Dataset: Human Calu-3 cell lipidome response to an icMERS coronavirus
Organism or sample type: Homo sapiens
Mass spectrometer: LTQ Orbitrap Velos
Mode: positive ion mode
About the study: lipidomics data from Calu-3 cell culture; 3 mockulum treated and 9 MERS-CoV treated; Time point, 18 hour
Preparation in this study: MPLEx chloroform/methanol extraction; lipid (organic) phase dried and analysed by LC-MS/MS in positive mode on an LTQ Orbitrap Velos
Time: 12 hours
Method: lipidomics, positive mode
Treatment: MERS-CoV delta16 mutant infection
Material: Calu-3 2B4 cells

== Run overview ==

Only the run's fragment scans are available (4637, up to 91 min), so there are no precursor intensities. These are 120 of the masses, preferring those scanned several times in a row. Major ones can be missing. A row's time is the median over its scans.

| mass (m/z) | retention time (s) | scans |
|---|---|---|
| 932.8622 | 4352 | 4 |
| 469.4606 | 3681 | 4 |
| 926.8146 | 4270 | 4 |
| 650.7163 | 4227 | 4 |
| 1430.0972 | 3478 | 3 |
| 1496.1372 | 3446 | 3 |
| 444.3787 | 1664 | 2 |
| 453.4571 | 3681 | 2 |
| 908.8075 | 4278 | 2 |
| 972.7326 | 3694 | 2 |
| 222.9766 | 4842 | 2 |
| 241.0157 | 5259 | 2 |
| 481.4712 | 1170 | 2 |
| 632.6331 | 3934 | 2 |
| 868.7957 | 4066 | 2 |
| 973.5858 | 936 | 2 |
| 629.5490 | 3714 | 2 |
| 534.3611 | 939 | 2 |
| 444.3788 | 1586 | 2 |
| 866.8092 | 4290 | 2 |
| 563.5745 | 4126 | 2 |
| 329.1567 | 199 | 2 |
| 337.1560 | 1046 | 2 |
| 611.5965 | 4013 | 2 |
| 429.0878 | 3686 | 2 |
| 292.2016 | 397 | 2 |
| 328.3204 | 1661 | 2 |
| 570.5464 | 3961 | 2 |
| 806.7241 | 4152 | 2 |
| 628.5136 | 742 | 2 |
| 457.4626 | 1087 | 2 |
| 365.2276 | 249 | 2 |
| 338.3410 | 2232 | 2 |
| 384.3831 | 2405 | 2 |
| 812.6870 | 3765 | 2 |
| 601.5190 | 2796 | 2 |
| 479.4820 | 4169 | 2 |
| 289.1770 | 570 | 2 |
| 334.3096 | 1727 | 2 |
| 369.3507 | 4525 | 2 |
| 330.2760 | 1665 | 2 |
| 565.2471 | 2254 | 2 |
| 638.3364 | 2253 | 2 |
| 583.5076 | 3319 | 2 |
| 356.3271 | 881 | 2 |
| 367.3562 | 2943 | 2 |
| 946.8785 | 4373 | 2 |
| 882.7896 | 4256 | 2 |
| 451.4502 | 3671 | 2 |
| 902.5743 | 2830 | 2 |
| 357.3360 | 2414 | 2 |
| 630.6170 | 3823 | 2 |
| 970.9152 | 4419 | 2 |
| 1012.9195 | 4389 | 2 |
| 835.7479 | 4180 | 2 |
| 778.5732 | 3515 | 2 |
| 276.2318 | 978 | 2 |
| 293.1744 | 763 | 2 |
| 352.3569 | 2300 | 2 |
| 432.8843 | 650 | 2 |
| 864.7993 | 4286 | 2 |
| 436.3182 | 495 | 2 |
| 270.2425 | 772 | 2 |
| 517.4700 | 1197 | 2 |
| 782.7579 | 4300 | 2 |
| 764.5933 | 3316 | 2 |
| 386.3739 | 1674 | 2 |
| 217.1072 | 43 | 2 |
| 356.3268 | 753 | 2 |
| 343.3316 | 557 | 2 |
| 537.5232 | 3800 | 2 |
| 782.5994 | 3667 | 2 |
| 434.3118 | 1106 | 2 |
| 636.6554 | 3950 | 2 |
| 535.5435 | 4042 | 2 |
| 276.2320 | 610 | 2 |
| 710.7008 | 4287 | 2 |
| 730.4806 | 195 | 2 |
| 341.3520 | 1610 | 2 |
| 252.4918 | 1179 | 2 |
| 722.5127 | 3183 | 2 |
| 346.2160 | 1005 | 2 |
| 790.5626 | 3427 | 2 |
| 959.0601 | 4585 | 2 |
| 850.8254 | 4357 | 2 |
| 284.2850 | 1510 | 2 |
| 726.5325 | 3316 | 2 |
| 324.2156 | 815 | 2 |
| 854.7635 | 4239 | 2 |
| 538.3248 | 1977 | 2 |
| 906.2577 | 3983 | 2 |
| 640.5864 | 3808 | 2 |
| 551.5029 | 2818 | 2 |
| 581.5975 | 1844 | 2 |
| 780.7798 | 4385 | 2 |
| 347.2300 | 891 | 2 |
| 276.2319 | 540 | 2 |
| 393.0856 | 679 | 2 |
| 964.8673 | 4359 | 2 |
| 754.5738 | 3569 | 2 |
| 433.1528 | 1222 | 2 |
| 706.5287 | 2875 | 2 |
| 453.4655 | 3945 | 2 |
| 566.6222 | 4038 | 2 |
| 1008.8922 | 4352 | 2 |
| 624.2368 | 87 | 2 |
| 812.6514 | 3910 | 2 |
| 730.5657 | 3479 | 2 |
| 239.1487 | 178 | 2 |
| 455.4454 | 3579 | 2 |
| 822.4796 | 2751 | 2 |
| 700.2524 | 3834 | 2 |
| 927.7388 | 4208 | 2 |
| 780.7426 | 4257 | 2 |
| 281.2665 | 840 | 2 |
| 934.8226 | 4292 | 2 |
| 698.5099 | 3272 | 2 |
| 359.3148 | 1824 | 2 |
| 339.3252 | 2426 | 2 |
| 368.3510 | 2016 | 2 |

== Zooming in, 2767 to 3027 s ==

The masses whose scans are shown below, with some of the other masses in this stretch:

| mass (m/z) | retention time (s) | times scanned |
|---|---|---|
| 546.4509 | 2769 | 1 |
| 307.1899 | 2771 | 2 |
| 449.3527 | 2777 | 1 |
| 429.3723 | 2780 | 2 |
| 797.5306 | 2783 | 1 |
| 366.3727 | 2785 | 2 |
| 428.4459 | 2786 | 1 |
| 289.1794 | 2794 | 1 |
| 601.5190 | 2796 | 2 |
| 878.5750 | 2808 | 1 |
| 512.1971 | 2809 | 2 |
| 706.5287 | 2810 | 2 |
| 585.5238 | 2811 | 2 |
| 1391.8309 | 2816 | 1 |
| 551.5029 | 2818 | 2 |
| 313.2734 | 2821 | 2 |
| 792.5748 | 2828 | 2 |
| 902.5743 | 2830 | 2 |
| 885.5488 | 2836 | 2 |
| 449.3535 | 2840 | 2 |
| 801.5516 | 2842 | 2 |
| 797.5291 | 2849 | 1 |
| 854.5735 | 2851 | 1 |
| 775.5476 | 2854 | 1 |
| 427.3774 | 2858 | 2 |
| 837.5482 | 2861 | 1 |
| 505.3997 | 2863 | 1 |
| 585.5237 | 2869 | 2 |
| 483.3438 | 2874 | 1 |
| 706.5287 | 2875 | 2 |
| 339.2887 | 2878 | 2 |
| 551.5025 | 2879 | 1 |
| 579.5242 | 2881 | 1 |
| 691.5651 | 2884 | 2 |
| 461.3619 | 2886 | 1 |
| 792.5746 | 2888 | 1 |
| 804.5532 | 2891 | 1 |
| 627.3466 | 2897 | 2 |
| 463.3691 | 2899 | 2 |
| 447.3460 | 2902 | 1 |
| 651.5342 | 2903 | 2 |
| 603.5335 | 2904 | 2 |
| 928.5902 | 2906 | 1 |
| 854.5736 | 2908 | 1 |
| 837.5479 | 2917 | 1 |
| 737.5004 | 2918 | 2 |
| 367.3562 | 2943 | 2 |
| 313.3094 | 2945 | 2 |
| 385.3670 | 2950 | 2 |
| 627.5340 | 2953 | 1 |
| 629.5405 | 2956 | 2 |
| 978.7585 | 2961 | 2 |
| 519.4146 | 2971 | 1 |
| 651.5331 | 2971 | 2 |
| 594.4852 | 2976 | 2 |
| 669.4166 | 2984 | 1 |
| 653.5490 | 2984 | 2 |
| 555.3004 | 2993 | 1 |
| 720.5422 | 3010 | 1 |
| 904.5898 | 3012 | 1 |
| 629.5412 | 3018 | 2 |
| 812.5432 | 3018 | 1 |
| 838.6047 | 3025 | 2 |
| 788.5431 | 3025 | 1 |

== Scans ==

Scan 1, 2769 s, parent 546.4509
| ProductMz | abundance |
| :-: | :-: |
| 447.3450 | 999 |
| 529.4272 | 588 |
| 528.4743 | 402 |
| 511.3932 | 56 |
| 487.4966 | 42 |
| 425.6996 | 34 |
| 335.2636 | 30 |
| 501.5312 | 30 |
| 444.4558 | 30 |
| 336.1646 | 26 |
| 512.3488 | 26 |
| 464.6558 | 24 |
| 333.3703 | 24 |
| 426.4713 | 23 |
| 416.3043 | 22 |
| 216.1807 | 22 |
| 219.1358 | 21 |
Ion formula C34H60NO4+; adduct and structure open. Confidence 0.91.
Fragment ions:
m/z 447.3450 C28H47O4+ (loss of C6H13N)

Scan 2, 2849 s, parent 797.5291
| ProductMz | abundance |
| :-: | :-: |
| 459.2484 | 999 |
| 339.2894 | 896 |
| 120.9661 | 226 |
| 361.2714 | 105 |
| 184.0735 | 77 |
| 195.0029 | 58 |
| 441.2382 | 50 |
Best ion formula, uncertain: C42H79NaO10P+.
Fragment ions:
m/z 195.0029 C3H9NaO6P+
m/z 339.2894 C21H39O3+
m/z 361.2714 C21H38NaO3+
m/z 441.2382 C21H39NaO6P+
m/z 459.2484 C21H41NaO7P+

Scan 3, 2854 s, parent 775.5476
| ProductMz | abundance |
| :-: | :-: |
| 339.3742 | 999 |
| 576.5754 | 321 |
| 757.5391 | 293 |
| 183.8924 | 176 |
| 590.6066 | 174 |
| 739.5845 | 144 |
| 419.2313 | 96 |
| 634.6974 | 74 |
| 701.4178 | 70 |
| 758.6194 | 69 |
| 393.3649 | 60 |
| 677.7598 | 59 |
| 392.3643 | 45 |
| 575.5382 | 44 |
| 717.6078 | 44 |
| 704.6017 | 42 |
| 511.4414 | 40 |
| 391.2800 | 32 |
Best ion formula, uncertain: C42H80O10P+. A better scan would help confirm this. Some main peaks are unassigned, so the spectrum may be mixed.

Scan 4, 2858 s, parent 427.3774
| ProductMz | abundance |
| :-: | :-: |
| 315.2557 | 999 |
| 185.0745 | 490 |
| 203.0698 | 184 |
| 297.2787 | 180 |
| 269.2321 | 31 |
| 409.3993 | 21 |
Ion formula C26H51O4+; adduct and structure open. A better scan would help confirm this.

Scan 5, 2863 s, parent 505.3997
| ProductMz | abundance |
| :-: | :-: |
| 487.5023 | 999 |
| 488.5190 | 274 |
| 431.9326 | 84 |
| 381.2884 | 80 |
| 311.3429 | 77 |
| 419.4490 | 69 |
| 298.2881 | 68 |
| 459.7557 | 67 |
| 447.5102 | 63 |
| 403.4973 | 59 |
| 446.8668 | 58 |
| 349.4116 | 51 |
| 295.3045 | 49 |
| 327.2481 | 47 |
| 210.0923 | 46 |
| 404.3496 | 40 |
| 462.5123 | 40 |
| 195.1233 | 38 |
Best ion formula, uncertain: C30H53N2O4+. A better scan would help confirm this.

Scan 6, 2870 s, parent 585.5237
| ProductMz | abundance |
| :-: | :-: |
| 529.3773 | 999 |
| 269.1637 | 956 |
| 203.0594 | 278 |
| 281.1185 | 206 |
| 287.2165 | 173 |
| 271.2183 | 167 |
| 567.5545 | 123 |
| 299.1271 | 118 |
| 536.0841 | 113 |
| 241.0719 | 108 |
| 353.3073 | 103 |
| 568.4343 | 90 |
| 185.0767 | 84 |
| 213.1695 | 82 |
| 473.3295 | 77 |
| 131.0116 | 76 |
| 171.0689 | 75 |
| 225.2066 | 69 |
Best ion formula, uncertain: C39H69O3+. A better scan would help confirm this. Some main peaks are unassigned, so the spectrum may be mixed.

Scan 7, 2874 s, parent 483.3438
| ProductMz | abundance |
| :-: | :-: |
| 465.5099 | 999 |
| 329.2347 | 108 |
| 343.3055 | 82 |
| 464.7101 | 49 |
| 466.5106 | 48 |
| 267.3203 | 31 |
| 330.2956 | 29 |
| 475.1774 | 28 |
Ion formula C29H48NaO4+; adduct and structure open. A better scan would help confirm this.

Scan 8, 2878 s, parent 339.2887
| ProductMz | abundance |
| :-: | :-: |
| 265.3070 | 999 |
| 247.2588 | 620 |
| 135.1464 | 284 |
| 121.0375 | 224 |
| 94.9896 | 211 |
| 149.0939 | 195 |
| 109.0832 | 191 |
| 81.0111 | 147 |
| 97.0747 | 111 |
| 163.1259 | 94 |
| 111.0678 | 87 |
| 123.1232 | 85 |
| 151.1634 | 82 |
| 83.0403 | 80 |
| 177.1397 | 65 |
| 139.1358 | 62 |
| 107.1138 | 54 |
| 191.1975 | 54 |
Ion formula C21H39O3+; adduct and structure open. A better scan would help confirm this.

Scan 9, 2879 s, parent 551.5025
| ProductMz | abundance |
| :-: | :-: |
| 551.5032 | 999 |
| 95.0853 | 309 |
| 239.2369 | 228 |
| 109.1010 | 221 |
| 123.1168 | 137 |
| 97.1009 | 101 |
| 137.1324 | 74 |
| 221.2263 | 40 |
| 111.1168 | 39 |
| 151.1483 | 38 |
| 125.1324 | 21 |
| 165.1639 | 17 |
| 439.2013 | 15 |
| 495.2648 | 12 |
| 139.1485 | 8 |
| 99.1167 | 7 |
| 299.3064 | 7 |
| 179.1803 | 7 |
Ion formula C35H67O4+; adduct and structure open. Confidence 1.00. Class: Glycerolipids.
Fragment ions:
m/z 95.0853 C7H11+
m/z 97.1009 C7H13+
m/z 109.1010 C8H13+
m/z 111.1168 C8H15+
m/z 123.1168 C9H15+
m/z 125.1324 C9H17+
m/z 137.1324 C10H17+
m/z 151.1483 C11H19+
m/z 165.1639 C12H21+
m/z 221.2263 C16H29+
m/z 239.2369 C16H31O+
m/z 551.5032 C35H67O4+ precursor

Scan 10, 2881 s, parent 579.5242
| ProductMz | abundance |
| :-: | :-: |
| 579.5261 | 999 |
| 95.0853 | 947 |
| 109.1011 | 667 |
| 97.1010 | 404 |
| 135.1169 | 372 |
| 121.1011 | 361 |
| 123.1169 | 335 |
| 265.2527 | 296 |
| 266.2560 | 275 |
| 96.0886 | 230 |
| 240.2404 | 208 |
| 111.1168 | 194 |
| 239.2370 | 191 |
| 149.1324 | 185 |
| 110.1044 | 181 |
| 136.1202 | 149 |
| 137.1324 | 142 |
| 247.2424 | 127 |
Candidate ion formulas, none certain: C39H67N2O+ 0.15. Fragments with one fitting formula: 149.1324 C11H17+, 137.1324 C10H17+, 135.1169 C10H15+, 123.1169 C9H15+, 121.1011 C9H13+, 111.1168 C8H15+, 109.1011 C8H13+, 97.1010 C7H13+, 95.0853 C7H11+.

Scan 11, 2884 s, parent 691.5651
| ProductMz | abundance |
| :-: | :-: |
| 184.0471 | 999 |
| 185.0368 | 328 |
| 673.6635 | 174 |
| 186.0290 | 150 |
Reads as inorganic or metal-containing ion. A better scan would help confirm this. Confidence 0.70.

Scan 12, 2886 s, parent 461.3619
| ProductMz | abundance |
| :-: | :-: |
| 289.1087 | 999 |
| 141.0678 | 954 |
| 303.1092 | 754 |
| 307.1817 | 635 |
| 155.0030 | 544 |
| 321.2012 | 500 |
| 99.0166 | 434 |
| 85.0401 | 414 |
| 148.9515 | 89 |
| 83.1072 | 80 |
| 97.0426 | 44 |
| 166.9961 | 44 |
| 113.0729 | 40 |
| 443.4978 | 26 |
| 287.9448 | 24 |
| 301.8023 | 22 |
Best ion formula, uncertain: C29H49O4+. This ion alone may not settle the call. Some main peaks are unassigned, so the spectrum may be mixed.

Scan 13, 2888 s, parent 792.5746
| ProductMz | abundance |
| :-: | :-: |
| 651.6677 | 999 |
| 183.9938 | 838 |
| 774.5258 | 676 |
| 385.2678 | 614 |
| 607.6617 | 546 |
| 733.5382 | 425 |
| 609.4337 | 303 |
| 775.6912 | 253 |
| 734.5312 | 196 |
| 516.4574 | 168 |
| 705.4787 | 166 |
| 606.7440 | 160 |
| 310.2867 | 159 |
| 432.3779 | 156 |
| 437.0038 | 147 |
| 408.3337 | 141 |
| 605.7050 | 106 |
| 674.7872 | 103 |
Best ion formula, uncertain: C42H83NO10P+.

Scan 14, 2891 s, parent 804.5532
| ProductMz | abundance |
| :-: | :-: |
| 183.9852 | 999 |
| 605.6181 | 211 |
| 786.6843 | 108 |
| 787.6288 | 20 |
Best ion formula, uncertain: C46H79NO8P+. A better scan would help confirm this. Some main peaks are unassigned, so the spectrum may be mixed.

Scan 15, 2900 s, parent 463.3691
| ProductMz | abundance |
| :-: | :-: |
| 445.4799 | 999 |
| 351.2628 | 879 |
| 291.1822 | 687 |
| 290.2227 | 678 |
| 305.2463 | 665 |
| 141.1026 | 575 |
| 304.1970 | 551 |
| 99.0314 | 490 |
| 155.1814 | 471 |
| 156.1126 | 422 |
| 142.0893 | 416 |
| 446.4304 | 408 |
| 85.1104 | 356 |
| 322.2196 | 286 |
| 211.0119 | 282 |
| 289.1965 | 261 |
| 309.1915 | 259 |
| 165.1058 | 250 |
Fragments with one fitting formula: 156.1126 C7H14N3O+, 141.1026 C7H13N2O+.

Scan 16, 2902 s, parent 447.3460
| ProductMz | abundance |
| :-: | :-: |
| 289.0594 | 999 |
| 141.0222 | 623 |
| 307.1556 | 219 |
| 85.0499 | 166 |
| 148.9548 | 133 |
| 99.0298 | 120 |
Best ion formula, uncertain: C28H47O4+. A better scan would help confirm this. Some main peaks are unassigned, so the spectrum may be mixed.

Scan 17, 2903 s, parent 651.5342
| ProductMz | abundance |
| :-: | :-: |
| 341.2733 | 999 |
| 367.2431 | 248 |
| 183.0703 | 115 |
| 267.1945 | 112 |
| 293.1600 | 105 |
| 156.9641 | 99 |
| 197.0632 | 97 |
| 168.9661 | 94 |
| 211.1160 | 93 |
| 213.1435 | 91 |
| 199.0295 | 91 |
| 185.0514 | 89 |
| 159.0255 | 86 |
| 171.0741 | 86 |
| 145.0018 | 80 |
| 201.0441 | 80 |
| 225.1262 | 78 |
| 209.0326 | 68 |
Ion formula C43H71O4+; adduct and structure open. A better scan would help confirm this. Some main peaks are unassigned, so the spectrum may be mixed.

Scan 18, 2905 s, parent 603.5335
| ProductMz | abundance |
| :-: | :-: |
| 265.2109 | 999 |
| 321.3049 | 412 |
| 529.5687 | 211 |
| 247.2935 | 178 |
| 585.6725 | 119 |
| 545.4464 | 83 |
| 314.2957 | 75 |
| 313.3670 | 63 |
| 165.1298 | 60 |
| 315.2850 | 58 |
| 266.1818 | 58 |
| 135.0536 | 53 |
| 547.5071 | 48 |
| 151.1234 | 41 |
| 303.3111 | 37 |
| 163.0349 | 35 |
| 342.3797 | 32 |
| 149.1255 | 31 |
Ion formula C39H71O4+; adduct and structure open. A better scan would help confirm this.

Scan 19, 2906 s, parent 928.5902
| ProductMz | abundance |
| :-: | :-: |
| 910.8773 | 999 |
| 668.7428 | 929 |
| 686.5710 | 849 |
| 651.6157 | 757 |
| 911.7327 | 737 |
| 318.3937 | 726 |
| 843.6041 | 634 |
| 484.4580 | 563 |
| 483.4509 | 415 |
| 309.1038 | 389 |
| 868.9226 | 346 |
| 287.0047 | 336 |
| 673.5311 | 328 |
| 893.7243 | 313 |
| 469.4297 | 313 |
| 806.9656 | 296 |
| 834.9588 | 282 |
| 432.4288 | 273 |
Best ion formula, uncertain: C49H87NO13P+. This ion alone may not settle the call.

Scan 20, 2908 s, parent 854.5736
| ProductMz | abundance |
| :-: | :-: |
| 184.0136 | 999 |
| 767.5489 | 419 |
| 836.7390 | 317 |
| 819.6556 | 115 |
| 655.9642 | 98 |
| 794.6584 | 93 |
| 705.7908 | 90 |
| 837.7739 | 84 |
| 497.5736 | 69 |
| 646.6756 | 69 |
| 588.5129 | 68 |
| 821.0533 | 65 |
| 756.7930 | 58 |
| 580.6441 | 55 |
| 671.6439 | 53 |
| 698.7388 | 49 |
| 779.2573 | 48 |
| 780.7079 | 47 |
Best ion formula, uncertain: C43H85NO13P+. A better scan would help confirm this. Confidence 0.72.
Fragment ions:
m/z 588.5129 C34H71NO4P+

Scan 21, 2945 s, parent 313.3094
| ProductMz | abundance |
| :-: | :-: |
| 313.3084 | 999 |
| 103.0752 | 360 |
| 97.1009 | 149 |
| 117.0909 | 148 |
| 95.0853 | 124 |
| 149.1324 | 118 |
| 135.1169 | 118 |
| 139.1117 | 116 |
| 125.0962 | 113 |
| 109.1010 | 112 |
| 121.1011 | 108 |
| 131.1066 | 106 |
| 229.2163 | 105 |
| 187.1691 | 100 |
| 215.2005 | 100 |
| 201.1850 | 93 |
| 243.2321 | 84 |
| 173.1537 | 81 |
Ion formula C20H41O2+; adduct and structure open. Confidence 1.00. Class: Fatty Acyls.
Fragment ions:
m/z 95.0853 C7H11+
m/z 97.1009 C7H13+
m/z 103.0752 C5H11O2+
m/z 109.1010 C8H13+
m/z 117.0909 C6H13O2+
m/z 121.1011 C9H13+
m/z 125.0962 C8H13O+
m/z 131.1066 C7H15O2+
m/z 135.1169 C10H15+
m/z 139.1117 C9H15O+
m/z 149.1324 C11H17+
m/z 173.1537 C10H21O2+
m/z 187.1691 C11H23O2+
m/z 201.1850 C12H25O2+
m/z 215.2005 C13H27O2+ (loss of C7H14)
m/z 229.2163 C14H29O2+ (loss of C6H12)
m/z 243.2321 C15H31O2+ (loss of C5H10)
m/z 313.3084 C20H41O2+ precursor

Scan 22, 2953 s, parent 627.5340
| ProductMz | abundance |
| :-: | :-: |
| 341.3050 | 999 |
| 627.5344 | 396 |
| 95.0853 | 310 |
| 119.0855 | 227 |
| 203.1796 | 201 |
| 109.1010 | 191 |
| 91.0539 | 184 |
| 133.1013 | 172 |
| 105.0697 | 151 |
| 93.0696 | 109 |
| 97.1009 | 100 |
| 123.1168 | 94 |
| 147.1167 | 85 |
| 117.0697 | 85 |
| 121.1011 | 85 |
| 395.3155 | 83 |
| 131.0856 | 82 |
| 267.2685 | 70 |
Ion formula C41H71O4+; adduct and structure open. Confidence 0.96. Class: Glycerolipids.
Fragment ions:
m/z 91.0539 C7H7+
m/z 93.0696 C7H9+
m/z 95.0853 C7H11+
m/z 97.1009 C7H13+
m/z 105.0697 C8H9+
m/z 109.1010 C8H13+
m/z 117.0697 C9H9+
m/z 119.0855 C9H11+
m/z 121.1011 C9H13+
m/z 123.1168 C9H15+
m/z 131.0856 C10H11+
m/z 133.1013 C10H13+
m/z 147.1167 C11H15+
m/z 203.1796 C15H23+
m/z 267.2685 C18H35O+
m/z 341.3050 C21H41O3+
m/z 395.3155 C24H43O4+
m/z 627.5344 C41H71O4+ precursor

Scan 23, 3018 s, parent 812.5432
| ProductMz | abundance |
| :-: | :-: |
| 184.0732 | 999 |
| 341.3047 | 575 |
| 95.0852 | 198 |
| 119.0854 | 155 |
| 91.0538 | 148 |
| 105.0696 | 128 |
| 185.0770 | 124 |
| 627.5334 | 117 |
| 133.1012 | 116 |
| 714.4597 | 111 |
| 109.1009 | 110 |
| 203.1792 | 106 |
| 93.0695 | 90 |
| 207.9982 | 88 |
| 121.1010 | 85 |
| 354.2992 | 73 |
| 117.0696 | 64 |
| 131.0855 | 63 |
C44H79NO10P+; most likely C44H78NO10P as [M+H]+. No structure assigned. Confidence 0.99. Class: Glycerophospholipids.
Fragment ions:
m/z 91.0538 C7H7+
m/z 93.0695 C7H9+
m/z 95.0852 C7H11+
m/z 105.0696 C8H9+
m/z 109.1009 C8H13+
m/z 117.0696 C9H9+
m/z 119.0854 C9H11+
m/z 121.1010 C9H13+
m/z 131.0855 C10H11+
m/z 133.1012 C10H13+
m/z 184.0732 C5H15NO4P+
m/z 203.1792 C15H23+
m/z 341.3047 C21H41O3+
m/z 354.2992 C21H40NO3+
m/z 627.5334 C41H71O4+
m/z 714.4597 C42H67O7P+•

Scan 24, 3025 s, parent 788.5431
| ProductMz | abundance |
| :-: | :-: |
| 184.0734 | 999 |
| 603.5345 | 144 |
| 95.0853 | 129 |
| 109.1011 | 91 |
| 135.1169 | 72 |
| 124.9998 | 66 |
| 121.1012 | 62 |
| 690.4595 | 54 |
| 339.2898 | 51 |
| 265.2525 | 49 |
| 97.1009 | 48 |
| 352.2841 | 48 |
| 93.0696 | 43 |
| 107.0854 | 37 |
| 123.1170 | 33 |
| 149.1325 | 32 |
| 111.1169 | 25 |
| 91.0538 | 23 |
C42H79NO10P+; most likely C42H78NO10P as [M+H]+. No structure assigned. Confidence 0.95. Class: Glycerophospholipids.
Fragment ions:
m/z 93.0696 C7H9+
m/z 95.0853 C7H11+
m/z 97.1009 C7H13+
m/z 109.1011 C8H13+
m/z 121.1012 C9H13+
m/z 124.9998 C2H6O4P+
m/z 135.1169 C10H15+
m/z 184.0734 C5H15NO4P+
m/z 265.2525 C18H33O+
m/z 339.2898 C21H39O3+
m/z 352.2841 C21H38NO3+
m/z 603.5345 C39H71O4+

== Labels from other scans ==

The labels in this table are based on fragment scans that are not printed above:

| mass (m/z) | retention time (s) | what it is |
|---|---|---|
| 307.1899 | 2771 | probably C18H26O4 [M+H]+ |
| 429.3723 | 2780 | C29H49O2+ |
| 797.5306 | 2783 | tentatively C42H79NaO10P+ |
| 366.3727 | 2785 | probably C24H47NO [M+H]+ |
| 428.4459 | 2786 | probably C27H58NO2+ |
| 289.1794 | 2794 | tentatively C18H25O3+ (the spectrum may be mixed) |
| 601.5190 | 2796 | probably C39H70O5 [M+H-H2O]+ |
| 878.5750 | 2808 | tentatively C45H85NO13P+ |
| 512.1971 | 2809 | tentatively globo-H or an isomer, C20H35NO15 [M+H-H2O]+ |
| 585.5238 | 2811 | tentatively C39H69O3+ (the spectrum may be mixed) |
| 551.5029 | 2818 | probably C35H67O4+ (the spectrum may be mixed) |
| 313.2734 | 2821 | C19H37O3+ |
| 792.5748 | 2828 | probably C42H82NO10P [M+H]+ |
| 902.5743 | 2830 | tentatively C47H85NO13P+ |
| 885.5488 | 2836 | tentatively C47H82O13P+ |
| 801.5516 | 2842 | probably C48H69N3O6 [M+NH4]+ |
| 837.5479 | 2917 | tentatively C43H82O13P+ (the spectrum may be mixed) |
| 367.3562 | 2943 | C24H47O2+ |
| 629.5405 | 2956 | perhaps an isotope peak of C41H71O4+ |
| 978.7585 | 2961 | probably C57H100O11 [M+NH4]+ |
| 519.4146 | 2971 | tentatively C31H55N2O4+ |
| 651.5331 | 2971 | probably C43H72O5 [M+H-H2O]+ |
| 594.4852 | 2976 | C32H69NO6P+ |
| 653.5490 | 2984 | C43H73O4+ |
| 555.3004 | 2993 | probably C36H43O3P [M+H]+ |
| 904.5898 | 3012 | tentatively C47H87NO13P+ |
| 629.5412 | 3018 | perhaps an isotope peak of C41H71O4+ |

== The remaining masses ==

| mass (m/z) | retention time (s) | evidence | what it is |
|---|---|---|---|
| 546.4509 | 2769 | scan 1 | C34H60NO4+ |
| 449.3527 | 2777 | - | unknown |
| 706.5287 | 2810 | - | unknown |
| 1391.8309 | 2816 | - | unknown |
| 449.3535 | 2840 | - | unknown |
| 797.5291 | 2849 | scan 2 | tentatively C42H79NaO10P+ |
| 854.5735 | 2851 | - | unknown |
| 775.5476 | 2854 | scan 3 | tentatively C42H80O10P+ (the spectrum may be mixed) |
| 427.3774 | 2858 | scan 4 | probably C26H51O4+ |
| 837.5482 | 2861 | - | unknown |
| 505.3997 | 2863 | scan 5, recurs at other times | tentatively C30H53N2O4+ (perhaps background, or a peak's tail) |
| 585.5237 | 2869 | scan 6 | tentatively C39H69O3+ (the spectrum may be mixed) |
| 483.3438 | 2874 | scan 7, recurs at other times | probably C29H48NaO4+ (perhaps background, or a peak's tail) |
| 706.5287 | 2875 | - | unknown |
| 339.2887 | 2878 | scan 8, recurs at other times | probably C21H39O3+ (perhaps background, or a peak's tail) |
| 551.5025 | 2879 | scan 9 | C35H67O4+ |
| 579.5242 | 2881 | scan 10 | unknown |
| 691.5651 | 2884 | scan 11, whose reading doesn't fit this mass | unknown |
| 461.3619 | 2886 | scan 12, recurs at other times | tentatively C29H49O4+ (the spectrum may be mixed) (perhaps background, or a peak's tail) |
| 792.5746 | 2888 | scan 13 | tentatively C42H83NO10P+ |
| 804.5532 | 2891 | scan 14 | tentatively C46H79NO8P+ (the spectrum may be mixed) |
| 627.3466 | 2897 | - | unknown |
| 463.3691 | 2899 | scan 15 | unknown |
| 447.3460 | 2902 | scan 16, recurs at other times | tentatively C28H47O4+ (the spectrum may be mixed) (perhaps background, or a peak's tail) |
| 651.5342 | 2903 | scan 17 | probably C43H71O4+ (the spectrum may be mixed) |
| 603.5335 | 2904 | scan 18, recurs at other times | probably C39H71O4+ (perhaps background, or a peak's tail) |
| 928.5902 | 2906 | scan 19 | tentatively C49H87NO13P+ |
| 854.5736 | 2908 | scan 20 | tentatively C43H85NO13P+ |
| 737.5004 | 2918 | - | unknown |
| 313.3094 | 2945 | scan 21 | C20H41O2+ |
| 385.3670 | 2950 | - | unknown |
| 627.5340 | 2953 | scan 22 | C41H71O4+ |
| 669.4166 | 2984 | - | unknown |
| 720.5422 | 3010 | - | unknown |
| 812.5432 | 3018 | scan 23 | probably C44H78NO10P [M+H]+ |
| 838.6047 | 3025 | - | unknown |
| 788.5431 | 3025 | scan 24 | probably C42H78NO10P [M+H]+ |